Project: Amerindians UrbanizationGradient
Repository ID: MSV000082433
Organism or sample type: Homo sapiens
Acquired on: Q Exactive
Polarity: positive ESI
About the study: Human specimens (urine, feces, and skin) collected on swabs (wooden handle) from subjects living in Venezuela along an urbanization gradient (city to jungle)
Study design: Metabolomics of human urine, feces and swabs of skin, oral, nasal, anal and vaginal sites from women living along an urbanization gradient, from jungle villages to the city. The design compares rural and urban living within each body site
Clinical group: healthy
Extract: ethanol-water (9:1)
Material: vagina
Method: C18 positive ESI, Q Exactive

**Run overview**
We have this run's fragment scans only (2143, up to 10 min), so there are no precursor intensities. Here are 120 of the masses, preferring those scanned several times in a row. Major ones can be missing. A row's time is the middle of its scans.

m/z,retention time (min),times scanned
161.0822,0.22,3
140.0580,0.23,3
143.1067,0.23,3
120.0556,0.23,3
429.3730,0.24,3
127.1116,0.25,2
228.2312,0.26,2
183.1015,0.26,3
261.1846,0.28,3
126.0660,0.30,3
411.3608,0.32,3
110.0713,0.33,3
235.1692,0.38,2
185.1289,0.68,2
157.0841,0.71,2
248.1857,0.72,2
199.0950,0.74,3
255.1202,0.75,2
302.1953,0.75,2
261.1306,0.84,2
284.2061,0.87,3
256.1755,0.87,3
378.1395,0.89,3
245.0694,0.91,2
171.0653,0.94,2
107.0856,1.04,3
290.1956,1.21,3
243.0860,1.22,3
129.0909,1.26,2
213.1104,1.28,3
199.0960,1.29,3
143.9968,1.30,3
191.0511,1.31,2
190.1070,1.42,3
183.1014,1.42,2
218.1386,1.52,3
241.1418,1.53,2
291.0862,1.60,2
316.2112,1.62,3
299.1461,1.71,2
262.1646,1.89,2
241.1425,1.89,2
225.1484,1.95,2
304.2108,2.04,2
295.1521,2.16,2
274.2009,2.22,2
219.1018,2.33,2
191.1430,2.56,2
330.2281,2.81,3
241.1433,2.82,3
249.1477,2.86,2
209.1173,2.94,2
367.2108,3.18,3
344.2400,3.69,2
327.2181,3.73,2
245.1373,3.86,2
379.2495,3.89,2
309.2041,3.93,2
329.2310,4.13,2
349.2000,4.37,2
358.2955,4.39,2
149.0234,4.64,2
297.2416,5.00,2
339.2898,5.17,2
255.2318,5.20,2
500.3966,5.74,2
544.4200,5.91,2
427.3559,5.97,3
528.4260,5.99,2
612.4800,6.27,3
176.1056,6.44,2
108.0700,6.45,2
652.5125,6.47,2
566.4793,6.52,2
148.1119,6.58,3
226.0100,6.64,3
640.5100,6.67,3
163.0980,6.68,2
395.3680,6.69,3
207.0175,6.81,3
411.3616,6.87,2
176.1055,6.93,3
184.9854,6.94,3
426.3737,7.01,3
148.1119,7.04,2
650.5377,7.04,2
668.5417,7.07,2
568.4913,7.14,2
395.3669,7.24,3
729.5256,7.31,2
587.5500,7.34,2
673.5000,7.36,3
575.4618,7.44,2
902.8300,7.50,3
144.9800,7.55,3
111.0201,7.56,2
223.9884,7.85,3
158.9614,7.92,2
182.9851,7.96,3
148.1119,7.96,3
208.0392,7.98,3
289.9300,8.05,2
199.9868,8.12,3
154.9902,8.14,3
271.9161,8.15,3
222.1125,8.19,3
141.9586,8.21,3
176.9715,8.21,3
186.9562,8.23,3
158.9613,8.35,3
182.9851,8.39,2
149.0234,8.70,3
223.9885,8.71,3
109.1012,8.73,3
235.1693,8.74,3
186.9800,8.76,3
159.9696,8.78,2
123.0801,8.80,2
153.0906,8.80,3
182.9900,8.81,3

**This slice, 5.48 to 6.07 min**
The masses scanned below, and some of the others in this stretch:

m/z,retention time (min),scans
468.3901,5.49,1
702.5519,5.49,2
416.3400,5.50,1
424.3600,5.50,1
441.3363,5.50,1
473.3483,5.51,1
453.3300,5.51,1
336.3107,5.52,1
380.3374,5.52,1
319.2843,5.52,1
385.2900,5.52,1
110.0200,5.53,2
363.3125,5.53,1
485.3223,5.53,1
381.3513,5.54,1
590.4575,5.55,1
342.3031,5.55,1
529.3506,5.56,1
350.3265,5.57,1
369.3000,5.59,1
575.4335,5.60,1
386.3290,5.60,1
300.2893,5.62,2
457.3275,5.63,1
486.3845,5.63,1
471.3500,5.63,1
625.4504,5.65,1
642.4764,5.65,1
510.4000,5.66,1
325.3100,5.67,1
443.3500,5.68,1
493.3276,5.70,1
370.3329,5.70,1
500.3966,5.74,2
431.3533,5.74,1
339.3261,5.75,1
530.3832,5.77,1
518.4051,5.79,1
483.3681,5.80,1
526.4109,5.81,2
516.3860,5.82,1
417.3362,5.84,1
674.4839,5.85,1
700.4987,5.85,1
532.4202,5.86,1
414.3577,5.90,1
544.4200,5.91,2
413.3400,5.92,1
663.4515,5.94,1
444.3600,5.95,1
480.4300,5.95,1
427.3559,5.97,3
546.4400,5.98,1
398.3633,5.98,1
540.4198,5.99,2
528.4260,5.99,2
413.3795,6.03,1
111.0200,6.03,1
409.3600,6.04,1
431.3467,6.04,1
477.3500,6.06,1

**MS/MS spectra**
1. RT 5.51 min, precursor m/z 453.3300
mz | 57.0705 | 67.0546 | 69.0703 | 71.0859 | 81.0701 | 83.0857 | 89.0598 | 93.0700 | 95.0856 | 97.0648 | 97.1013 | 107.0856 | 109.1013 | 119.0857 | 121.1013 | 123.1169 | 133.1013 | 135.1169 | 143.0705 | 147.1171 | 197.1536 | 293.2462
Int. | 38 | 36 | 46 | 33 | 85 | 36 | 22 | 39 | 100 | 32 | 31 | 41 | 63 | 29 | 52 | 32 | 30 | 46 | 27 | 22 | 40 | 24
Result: Low-mass fragments fit 147.1171 C11H15+, 123.1169 C9H15+, 119.0857 C9H11+, 109.1013 C8H13+, 107.0856 C8H11+, 97.1013 C7H13+, 95.0856 C7H11+, 93.0700 C7H9+, 89.0598 C4H9O2+, 83.0857 C6H11+, 81.0701 C6H9+, 71.0859 C5H11+, 69.0703 C5H9+, 67.0546 C5H7+, 57.0705 C4H9+.

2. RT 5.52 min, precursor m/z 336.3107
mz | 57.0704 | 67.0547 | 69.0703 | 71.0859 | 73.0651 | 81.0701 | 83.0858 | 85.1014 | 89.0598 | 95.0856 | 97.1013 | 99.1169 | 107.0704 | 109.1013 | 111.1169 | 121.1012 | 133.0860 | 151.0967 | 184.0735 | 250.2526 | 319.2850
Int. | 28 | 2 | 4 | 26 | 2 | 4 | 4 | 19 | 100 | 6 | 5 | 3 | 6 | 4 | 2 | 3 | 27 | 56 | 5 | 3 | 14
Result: Likely Triethylene Glycol Monododecyl Ether, CCCCCCCCCCCCOCCOCCOCCO or a close isomer (C18H38O4, [M+NH4]+). Likely class: Organooxygen compounds.
Peak assignments:
  57.0704: C4H9+
  71.0859: C5H11+
  81.0701: C6H9+
  83.0858: C6H11+
  85.1014: C6H13+
  95.0856: C7H11+
  97.1013: C7H13+
  107.0704: C4H11O3+
  151.0967: C6H15O4+
  319.2850: C18H39O4+

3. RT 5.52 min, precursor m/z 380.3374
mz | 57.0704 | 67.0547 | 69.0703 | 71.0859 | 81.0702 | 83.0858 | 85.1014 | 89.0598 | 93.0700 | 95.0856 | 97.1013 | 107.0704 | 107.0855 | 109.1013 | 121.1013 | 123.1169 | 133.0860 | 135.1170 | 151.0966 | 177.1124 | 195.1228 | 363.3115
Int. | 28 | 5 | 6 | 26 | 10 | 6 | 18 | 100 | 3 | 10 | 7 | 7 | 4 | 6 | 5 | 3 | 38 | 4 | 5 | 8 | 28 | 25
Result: Likely 3,6,9,12-Tetraoxatetracosan-1-ol, CCCCCCCCCCCCOCCOCCOCCOCCO or a close isomer (C20H42O5, [M+NH4]+). Likely class: Organooxygen compounds.
Peak assignments:
  57.0704: C4H9+
  67.0547: C5H7+
  69.0703: C5H9+
  71.0859: C5H11+
  81.0702: C6H9+
  83.0858: C6H11+
  85.1014: C6H13+
  95.0856: C7H11+
  97.1013: C7H13+
  107.0704: C4H11O3+
  107.0855: C8H11+
  109.1013: C8H13+
  151.0966: C6H15O4+
  195.1228: C8H19O5+
  363.3115: C20H43O5+

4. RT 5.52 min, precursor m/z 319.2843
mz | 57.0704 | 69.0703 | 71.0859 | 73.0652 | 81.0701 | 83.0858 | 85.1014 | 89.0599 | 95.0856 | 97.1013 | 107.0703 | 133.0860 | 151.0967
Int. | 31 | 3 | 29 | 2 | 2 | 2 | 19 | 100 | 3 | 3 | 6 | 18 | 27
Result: Comes out with scan 2, and together they fit one molecule, C18H38O4, as [M+NH4]+ there and [M+H]+ here. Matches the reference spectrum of Triethylene Glycol Monododecyl Ether. Formula C18H38O4, ion [M+H]+, structure CCCCCCCCCCCCOCCOCCOCCO. Branching and double-bond position are not determined by this spectrum.
Peak assignments:
  57.0704: C4H9+
  71.0859: C5H11+
  73.0652: C4H9O+
  85.1014: C6H13+
  97.1013: C7H13+
  107.0703: C4H11O3+
  151.0967: C6H15O4+

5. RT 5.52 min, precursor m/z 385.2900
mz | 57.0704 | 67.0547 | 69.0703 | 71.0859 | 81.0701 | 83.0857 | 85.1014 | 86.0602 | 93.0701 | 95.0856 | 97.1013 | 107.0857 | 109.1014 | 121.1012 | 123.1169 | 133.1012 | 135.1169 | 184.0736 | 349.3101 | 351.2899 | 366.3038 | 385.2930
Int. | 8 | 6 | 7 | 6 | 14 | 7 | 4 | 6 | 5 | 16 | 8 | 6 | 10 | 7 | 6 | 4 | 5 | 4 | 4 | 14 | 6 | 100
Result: Elutes with scan 3, and together they fit one molecule, C20H42O5, as [M+NH4]+ there and [M+Na]+ here. From this scan alone: Low-mass fragments fit 123.1169 C9H15+, 109.1014 C8H13+, 107.0857 C8H11+, 97.1013 C7H13+, 95.0856 C7H11+, 93.0701 C7H9+, 86.0602 C4H8NO+, 85.1014 C6H13+, 83.0857 C6H11+, 81.0701 C6H9+, 71.0859 C5H11+, 69.0703 C5H9+, 67.0547 C5H7+, 57.0704 C4H9+.

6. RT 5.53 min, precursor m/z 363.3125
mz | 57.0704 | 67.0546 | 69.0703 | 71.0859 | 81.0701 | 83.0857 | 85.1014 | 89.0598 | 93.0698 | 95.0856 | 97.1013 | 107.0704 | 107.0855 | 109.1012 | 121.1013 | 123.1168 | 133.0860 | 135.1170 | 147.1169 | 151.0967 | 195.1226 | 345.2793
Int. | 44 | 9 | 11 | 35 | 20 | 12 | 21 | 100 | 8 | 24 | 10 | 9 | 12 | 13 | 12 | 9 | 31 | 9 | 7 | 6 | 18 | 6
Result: Appears at about the same time as scan 3, and the two masses fit one molecule, C20H42O5, as [M+NH4]+ there and [M+H]+ here. [M+H]+ of C20H42O5; a weak lead is 3,6,9,12-Tetraoxatetracosan-1-ol, CCCCCCCCCCCCOCCOCCOCCOCCO or something close to it. Likely class: Organooxygen compounds.
Peak assignments:
  57.0704: C4H9+
  67.0546: C5H7+
  69.0703: C5H9+
  71.0859: C5H11+
  81.0701: C6H9+
  83.0857: C6H11+
  85.1014: C6H13+
  93.0698: C7H9+
  95.0856: C7H11+
  97.1013: C7H13+
  107.0704: C4H11O3+
  107.0855: C8H11+
  109.1012: C8H13+
  123.1168: C9H15+
  147.1169: C11H15+
  151.0967: C6H15O4+
  195.1226: C8H19O5+

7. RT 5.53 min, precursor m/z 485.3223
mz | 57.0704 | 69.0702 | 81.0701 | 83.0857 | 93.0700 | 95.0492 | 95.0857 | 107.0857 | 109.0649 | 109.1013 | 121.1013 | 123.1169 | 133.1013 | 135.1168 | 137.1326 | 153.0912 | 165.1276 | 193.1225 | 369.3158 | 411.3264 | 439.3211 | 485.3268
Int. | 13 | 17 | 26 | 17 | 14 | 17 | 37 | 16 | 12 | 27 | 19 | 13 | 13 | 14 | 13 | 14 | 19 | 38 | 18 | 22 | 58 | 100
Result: Low-mass fragments fit 137.1326 C10H17+, 123.1169 C9H15+, 109.1013 C8H13+, 107.0857 C8H11+, 95.0857 C7H11+, 93.0700 C7H9+, 83.0857 C6H11+, 81.0701 C6H9+, 69.0702 C5H9+, 57.0704 C4H9+. Ranked ion formulas (unconfirmed): C23H50O8P+, score 0.35.

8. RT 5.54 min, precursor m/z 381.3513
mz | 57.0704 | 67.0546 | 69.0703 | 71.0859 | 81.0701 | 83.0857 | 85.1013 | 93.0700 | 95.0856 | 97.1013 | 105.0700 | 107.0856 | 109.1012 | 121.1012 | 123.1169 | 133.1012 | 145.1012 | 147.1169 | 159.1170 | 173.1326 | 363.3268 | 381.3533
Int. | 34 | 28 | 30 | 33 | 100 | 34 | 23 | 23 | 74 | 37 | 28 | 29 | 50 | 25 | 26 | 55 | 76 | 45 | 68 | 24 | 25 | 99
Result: C28H45+; most likely C28H48O2 as [M+H-2H2O]+. No structure assigned. Likely class: Steroids and steroid derivatives.
Peak assignments:
  57.0704: C4H9+
  67.0546: C5H7+
  69.0703: C5H9+
  71.0859: C5H11+
  81.0701: C6H9+
  83.0857: C6H11+
  85.1013: C6H13+
  93.0700: C7H9+
  95.0856: C7H11+
  97.1013: C7H13+
  105.0700: C8H9+
  107.0856: C8H11+
  109.1012: C8H13+
  123.1169: C9H15+
  145.1012: C11H13+
  147.1169: C11H15+
  159.1170: C12H15+
  173.1326: C13H17+
  381.3533: precursor

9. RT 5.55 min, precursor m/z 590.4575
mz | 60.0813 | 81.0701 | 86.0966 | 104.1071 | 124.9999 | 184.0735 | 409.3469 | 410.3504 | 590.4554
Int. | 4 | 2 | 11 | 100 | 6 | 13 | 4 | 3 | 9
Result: Ion formula C32H65NO6P+; adduct and structure open. Likely class: Glycerophospholipids.
Peak assignments:
  86.0966: C5H12N+
  104.1071: C5H14NO+
  124.9999: C2H6O4P+
  184.0735: C5H15NO4P+
  590.4554: precursor

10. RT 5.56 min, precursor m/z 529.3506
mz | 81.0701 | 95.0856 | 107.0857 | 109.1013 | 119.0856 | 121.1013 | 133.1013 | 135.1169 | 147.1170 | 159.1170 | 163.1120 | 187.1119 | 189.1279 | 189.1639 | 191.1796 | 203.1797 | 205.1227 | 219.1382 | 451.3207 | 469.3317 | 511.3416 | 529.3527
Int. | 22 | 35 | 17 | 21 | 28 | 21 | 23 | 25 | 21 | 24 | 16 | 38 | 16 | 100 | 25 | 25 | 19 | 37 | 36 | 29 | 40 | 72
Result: C30H50NaO6+; most likely C30H50O6 as [M+Na]+. No structure assigned. A better scan would help confirm this.
Peak assignments:
  81.0701: C6H9+
  95.0856: C7H11+
  107.0857: C8H11+
  109.1013: C8H13+
  119.0856: C9H11+
  147.1170: C11H15+
  159.1170: C12H15+
  163.1120: C11H15O+
  187.1119: C13H15O+
  189.1279: C13H17O+
  189.1639: C14H21+
  191.1796: C14H23+
  203.1797: C15H23+
  205.1227: C13H17O2+
  219.1382: C14H19O2+
  511.3416: C30H48NaO5+
  529.3527: precursor

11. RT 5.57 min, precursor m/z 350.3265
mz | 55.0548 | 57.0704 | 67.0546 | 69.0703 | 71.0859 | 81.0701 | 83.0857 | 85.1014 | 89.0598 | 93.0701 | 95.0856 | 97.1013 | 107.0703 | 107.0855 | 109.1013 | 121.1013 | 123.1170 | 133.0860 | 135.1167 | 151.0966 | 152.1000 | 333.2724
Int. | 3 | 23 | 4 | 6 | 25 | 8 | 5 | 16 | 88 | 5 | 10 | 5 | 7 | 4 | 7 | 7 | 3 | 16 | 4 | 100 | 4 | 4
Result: [M+NH4]+ of C19H40O4; a weak lead is 2-[2-(2-tridecoxyethoxy)ethoxy]ethanol, CCCCCCCCCCCCCOCCOCCOCCO or something close to it. Likely class: Organooxygen compounds.
Peak assignments:
  57.0704: C4H9+
  67.0546: C5H7+
  69.0703: C5H9+
  71.0859: C5H11+
  81.0701: C6H9+
  83.0857: C6H11+
  85.1014: C6H13+
  93.0701: C7H9+
  95.0856: C7H11+
  97.1013: C7H13+
  107.0703: C4H11O3+
  109.1013: C8H13+
  151.0966: C6H15O4+

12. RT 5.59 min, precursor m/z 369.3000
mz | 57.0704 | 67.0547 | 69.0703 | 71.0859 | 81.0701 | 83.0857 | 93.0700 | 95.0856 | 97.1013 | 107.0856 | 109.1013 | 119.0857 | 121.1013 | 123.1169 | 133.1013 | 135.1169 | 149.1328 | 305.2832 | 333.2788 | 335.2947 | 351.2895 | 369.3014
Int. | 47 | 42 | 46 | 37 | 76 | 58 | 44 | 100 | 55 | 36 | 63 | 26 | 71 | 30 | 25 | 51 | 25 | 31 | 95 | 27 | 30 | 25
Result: Ion formula C22H41O4+; adduct and structure open.
Peak assignments:
  57.0704: C4H9+
  67.0547: C5H7+
  69.0703: C5H9+
  71.0859: C5H11+
  81.0701: C6H9+
  83.0857: C6H11+
  93.0700: C7H9+
  95.0856: C7H11+
  97.1013: C7H13+
  107.0856: C8H11+
  109.1013: C8H13+
  119.0857: C9H11+
  123.1169: C9H15+
  149.1328: C11H17+
  305.2832: C21H37O+
  333.2788: C22H37O2+
  351.2895: C22H39O3+
  369.3014: precursor

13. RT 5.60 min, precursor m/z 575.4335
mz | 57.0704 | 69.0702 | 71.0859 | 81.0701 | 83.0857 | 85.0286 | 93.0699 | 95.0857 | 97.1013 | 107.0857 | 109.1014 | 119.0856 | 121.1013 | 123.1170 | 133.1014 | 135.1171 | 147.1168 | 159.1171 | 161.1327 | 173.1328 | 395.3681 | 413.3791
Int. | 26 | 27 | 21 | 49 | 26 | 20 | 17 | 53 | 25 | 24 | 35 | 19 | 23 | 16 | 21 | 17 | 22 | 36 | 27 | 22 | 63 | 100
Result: Best ion formula, uncertain: C31H60NO8+. What was isolated is the M+1 isotope of that ion.

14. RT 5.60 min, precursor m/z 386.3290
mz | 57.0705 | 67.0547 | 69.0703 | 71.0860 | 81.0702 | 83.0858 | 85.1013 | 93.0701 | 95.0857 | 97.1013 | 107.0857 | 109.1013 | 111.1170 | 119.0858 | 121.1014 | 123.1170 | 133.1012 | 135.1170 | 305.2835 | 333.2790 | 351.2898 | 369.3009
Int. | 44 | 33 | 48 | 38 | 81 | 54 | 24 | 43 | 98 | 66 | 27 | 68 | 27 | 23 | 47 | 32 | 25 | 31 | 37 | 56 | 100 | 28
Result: C22H44NO4+; most likely C22H40O4 as [M+NH4]+. No structure assigned.
Peak assignments:
  57.0705: C4H9+
  67.0547: C5H7+
  69.0703: C5H9+
  71.0860: C5H11+
  81.0702: C6H9+
  83.0858: C6H11+
  85.1013: C6H13+
  93.0701: C7H9+
  95.0857: C7H11+
  97.1013: C7H13+
  107.0857: C8H11+
  109.1013: C8H13+
  111.1170: C8H15+
  119.0858: C9H11+
  123.1170: C9H15+
  305.2835: C21H37O+
  333.2790: C22H37O2+
  351.2898: C22H39O3+
  369.3009: C22H41O4+

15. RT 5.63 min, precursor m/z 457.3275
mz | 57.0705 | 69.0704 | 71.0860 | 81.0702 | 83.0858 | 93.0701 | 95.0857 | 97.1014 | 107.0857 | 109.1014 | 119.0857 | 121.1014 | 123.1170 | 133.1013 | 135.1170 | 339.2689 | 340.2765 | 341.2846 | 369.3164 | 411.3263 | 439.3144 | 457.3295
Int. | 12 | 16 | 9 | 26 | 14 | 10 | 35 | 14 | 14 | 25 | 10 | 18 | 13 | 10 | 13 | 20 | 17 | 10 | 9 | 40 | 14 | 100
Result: Low-mass fragments fit 123.1170 C9H15+, 119.0857 C9H11+, 109.1014 C8H13+, 107.0857 C8H11+, 97.1014 C7H13+, 95.0857 C7H11+, 93.0701 C7H9+, 83.0858 C6H11+, 81.0702 C6H9+, 71.0860 C5H11+, 69.0704 C5H9+, 57.0705 C4H9+. Ranked ion formulas (unconfirmed): C27H46NaO4+, score 0.09.

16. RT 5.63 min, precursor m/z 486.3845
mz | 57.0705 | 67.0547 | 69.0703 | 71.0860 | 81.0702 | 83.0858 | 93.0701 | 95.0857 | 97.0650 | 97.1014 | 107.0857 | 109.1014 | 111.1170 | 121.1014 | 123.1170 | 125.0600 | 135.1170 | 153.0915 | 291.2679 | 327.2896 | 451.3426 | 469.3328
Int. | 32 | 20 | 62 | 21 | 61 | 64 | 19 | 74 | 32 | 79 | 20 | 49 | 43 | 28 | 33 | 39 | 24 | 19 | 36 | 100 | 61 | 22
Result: Low-mass fragments fit 123.1170 C9H15+, 111.1170 C8H15+, 109.1014 C8H13+, 107.0857 C8H11+, 97.1014 C7H13+, 95.0857 C7H11+, 93.0701 C7H9+, 83.0858 C6H11+, 81.0702 C6H9+, 71.0860 C5H11+, 69.0703 C5H9+, 67.0547 C5H7+, 57.0705 C4H9+.

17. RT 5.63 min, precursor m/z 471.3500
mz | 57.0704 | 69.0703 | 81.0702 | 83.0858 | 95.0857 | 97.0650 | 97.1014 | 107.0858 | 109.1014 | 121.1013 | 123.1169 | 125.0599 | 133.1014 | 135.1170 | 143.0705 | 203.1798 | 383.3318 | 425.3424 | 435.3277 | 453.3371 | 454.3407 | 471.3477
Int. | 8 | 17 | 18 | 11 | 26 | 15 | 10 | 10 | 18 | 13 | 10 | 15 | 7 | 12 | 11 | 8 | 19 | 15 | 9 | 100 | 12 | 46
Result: Low-mass fragments fit 123.1169 C9H15+, 109.1014 C8H13+, 107.0858 C8H11+, 97.1014 C7H13+, 95.0857 C7H11+, 83.0858 C6H11+, 81.0702 C6H9+, 69.0703 C5H9+, 57.0704 C4H9+.

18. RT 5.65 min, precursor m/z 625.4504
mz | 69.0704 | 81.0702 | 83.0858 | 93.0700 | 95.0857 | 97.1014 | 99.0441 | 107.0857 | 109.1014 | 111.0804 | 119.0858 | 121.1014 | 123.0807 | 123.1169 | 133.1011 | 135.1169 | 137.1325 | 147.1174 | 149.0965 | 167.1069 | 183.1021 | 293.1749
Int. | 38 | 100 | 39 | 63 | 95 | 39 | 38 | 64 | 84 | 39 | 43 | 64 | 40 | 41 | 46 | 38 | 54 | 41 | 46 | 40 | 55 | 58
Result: Best ion formula, uncertain: C32H65O11+. This ion alone may not settle the call.
Peak assignments:
  69.0704: C5H9+
  81.0702: C6H9+
  83.0858: C6H11+
  93.0700: C7H9+
  95.0857: C7H11+
  97.1014: C7H13+
  99.0441: C5H7O2+
  107.0857: C8H11+
  109.1014: C8H13+
  111.0804: C7H11O+
  119.0858: C9H11+
  123.1169: C9H15+
  137.1325: C10H17+
  147.1174: C11H15+
  149.0965: C10H13O+
  167.1069: C10H15O2+
  183.1021: C10H15O3+
  293.1749: C17H25O4+

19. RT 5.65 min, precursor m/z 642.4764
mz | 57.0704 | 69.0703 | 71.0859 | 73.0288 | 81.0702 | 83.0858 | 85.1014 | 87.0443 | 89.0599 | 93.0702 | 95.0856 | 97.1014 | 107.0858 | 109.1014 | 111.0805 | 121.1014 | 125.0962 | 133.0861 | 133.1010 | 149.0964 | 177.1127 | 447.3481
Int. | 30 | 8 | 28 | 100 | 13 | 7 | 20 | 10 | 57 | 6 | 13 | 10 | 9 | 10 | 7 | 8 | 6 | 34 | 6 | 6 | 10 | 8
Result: C32H68NO11+; most likely C32H64O11 as [M+NH4]+. No structure assigned. A better scan would help confirm this.
Peak assignments:
  57.0704: C4H9+
  69.0703: C5H9+
  71.0859: C5H11+
  73.0288: C3H5O2+
  81.0702: C6H9+
  83.0858: C6H11+
  85.1014: C6H13+
  87.0443: C4H7O2+
  89.0599: C4H9O2+
  93.0702: C7H9+
  95.0856: C7H11+
  97.1014: C7H13+
  107.0858: C8H11+
  109.1014: C8H13+
  111.0805: C7H11O+
  149.0964: C10H13O+
  177.1127: C8H17O4+
Chance of each structure for C32H64O11 [M+NH4]+:
  CCCCCCCCCCCCCOCCOCCOCCOCCOCCOCCOCCOCCOCCOC=O (in silico) 0.12
  CCCCCCCCCCCCCOCCOCCOCCOCCOCCOCCOCCOCCOCCC(=O)O 0.04
  other 0.84

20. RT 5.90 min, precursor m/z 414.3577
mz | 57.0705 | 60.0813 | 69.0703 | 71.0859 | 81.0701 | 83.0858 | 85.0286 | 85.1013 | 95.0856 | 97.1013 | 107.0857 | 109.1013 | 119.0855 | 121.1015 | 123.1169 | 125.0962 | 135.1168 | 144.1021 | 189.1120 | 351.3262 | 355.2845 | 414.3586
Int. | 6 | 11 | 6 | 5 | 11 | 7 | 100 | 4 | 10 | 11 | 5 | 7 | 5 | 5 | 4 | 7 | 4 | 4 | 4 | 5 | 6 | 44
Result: CAR 17:0, C24H47NO4, [M+H]+; acylcarnitine by its class-specific fragments.
Peak assignments:
  57.0705: C4H9+
  60.0813: C3H10N+
  69.0703: C5H9+
  71.0859: C5H11+
  81.0701: C6H9+
  83.0858: C6H11+
  85.0286: C4H5O2+
  95.0856: C7H11+
  97.1013: C7H13+
  107.0857: C8H11+
  109.1013: C8H13+
  119.0855: C9H11+
  123.1169: C9H15+
  351.3262: C23H43O2+
  355.2845: C21H39O4+
  414.3586: precursor

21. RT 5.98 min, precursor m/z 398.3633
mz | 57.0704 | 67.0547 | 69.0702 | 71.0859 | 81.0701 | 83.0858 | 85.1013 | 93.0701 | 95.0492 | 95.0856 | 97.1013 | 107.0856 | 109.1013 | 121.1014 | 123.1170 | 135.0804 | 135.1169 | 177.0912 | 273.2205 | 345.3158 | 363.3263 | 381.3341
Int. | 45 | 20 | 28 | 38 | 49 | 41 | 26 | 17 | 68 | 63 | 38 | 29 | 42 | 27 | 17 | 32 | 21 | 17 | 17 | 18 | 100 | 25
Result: Best ion formula, uncertain: C24H48NO3+.
Peak assignments:
  57.0704: C4H9+
  67.0547: C5H7+
  69.0702: C5H9+
  71.0859: C5H11+
  81.0701: C6H9+
  83.0858: C6H11+
  85.1013: C6H13+
  93.0701: C7H9+
  95.0492: C6H7O+
  95.0856: C7H11+
  97.1013: C7H13+
  107.0856: C8H11+
  109.1013: C8H13+
  123.1170: C9H15+
  135.0804: C9H11O+
  345.3158: C24H41O+
  363.3263: C24H43O2+

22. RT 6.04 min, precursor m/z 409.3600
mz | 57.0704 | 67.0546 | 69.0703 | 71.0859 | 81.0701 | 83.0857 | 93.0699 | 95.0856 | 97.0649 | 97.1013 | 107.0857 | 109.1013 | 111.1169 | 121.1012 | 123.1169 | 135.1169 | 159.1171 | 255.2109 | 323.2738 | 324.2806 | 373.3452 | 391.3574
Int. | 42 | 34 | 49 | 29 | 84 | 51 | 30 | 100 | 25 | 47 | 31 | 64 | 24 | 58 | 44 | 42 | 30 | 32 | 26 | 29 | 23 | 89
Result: Low-mass fragments fit 159.1171 C12H15+, 123.1169 C9H15+, 111.1169 C8H15+, 109.1013 C8H13+, 107.0857 C8H11+, 97.1013 C7H13+, 95.0856 C7H11+, 93.0699 C7H9+, 83.0857 C6H11+, 81.0701 C6H9+, 71.0859 C5H11+, 69.0703 C5H9+, 67.0546 C5H7+, 57.0704 C4H9+.

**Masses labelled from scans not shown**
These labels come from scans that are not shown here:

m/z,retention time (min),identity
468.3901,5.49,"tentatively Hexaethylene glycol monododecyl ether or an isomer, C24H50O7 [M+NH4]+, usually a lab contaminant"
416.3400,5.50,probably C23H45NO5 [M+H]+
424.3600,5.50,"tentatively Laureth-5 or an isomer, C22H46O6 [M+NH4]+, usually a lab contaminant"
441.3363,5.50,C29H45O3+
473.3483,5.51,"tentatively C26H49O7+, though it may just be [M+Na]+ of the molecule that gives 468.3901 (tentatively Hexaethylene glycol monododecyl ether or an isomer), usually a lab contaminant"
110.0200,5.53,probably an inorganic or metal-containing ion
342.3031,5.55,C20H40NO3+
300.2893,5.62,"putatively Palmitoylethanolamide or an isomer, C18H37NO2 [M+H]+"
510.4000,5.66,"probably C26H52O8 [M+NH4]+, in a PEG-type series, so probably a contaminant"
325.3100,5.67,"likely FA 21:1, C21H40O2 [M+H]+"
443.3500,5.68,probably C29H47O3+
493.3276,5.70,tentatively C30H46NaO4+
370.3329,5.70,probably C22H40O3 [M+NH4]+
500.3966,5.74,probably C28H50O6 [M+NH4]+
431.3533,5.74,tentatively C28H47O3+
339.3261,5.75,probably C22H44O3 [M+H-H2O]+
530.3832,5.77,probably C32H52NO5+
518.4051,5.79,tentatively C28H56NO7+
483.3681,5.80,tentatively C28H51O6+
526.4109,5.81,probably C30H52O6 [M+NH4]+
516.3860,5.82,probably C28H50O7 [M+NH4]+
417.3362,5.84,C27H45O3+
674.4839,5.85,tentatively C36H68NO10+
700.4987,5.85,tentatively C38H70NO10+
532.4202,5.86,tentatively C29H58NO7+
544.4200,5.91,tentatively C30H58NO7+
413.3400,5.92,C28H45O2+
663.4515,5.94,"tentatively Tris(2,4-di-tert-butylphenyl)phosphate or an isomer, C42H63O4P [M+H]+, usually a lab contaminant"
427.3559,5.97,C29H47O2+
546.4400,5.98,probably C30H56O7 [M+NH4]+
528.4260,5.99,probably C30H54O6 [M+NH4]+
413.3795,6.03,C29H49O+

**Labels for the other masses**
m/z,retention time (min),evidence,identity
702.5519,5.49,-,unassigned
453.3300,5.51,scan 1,unassigned
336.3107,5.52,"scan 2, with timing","probably [M+NH4]+ of the molecule that gives 319.2843 (putatively Triethylene Glycol Monododecyl Ether or an isomer), usually a lab contaminant"
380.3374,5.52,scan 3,"likely 3,6,9,12-Tetraoxatetracosan-1-ol or an isomer, C20H42O5 [M+NH4]+, usually a lab contaminant"
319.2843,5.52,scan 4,"putatively Triethylene Glycol Monododecyl Ether or an isomer, C18H38O4 [M+H]+, usually a lab contaminant"
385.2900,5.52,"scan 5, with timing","probably [M+Na]+ of the molecule that gives 380.3374 (likely 3,6,9,12-Tetraoxatetracosan-1-ol or an isomer), usually a lab contaminant"
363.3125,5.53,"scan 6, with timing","probably [M+H]+ of the molecule that gives 380.3374 (likely 3,6,9,12-Tetraoxatetracosan-1-ol or an isomer), usually a lab contaminant"
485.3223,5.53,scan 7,unassigned
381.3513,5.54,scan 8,probably C28H48O2 [M+H-2H2O]+
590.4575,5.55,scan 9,C32H65NO6P+
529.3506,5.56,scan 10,probably C30H50O6 [M+Na]+
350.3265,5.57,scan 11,"tentatively 2-[2-(2-tridecoxyethoxy)ethoxy]ethanol or an isomer, C19H40O4 [M+NH4]+, usually a lab contaminant"
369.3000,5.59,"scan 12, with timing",probably [M+H]+ of the molecule that gives 386.3290 (C22H40O4)
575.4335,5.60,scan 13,perhaps an isotope peak of C31H60NO8+
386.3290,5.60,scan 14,probably C22H40O4 [M+NH4]+
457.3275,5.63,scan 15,unassigned
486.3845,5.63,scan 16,unassigned
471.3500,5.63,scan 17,unassigned
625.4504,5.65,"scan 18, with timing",probably [M+H]+ of the molecule that gives 642.4764 (C32H64O11)
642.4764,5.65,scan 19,probably C32H64O11 [M+NH4]+
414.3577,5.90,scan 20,"CAR 17:0, C24H47NO4 [M+H]+"
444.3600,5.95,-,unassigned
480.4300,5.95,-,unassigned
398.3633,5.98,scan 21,tentatively C24H48NO3+
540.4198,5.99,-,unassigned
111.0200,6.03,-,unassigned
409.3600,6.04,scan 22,unassigned
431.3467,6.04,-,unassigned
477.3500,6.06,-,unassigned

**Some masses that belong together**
- At 5.52 min, 3 masses probably come from one molecule, likely 3,6,9,12-Tetraoxatetracosan-1-ol or an isomer (C20H42O5), usually a lab contaminant: 380.3374 [M+NH4]+, 363.3125 [M+H]+ and 385.2900 [M+Na]+.
- At 5.52 min, 2 masses probably come from one molecule, putatively Triethylene Glycol Monododecyl Ether or an isomer (C18H38O4), usually a lab contaminant: 319.2843 [M+H]+ and 336.3107 [M+NH4]+.
- At 5.60 min, 2 masses probably come from one molecule, C22H40O4: 386.3290 [M+NH4]+ and 369.3000 [M+H]+.
- At 5.65 min, 2 masses probably come from one molecule, C32H64O11: 642.4764 [M+NH4]+ and 625.4504 [M+H]+.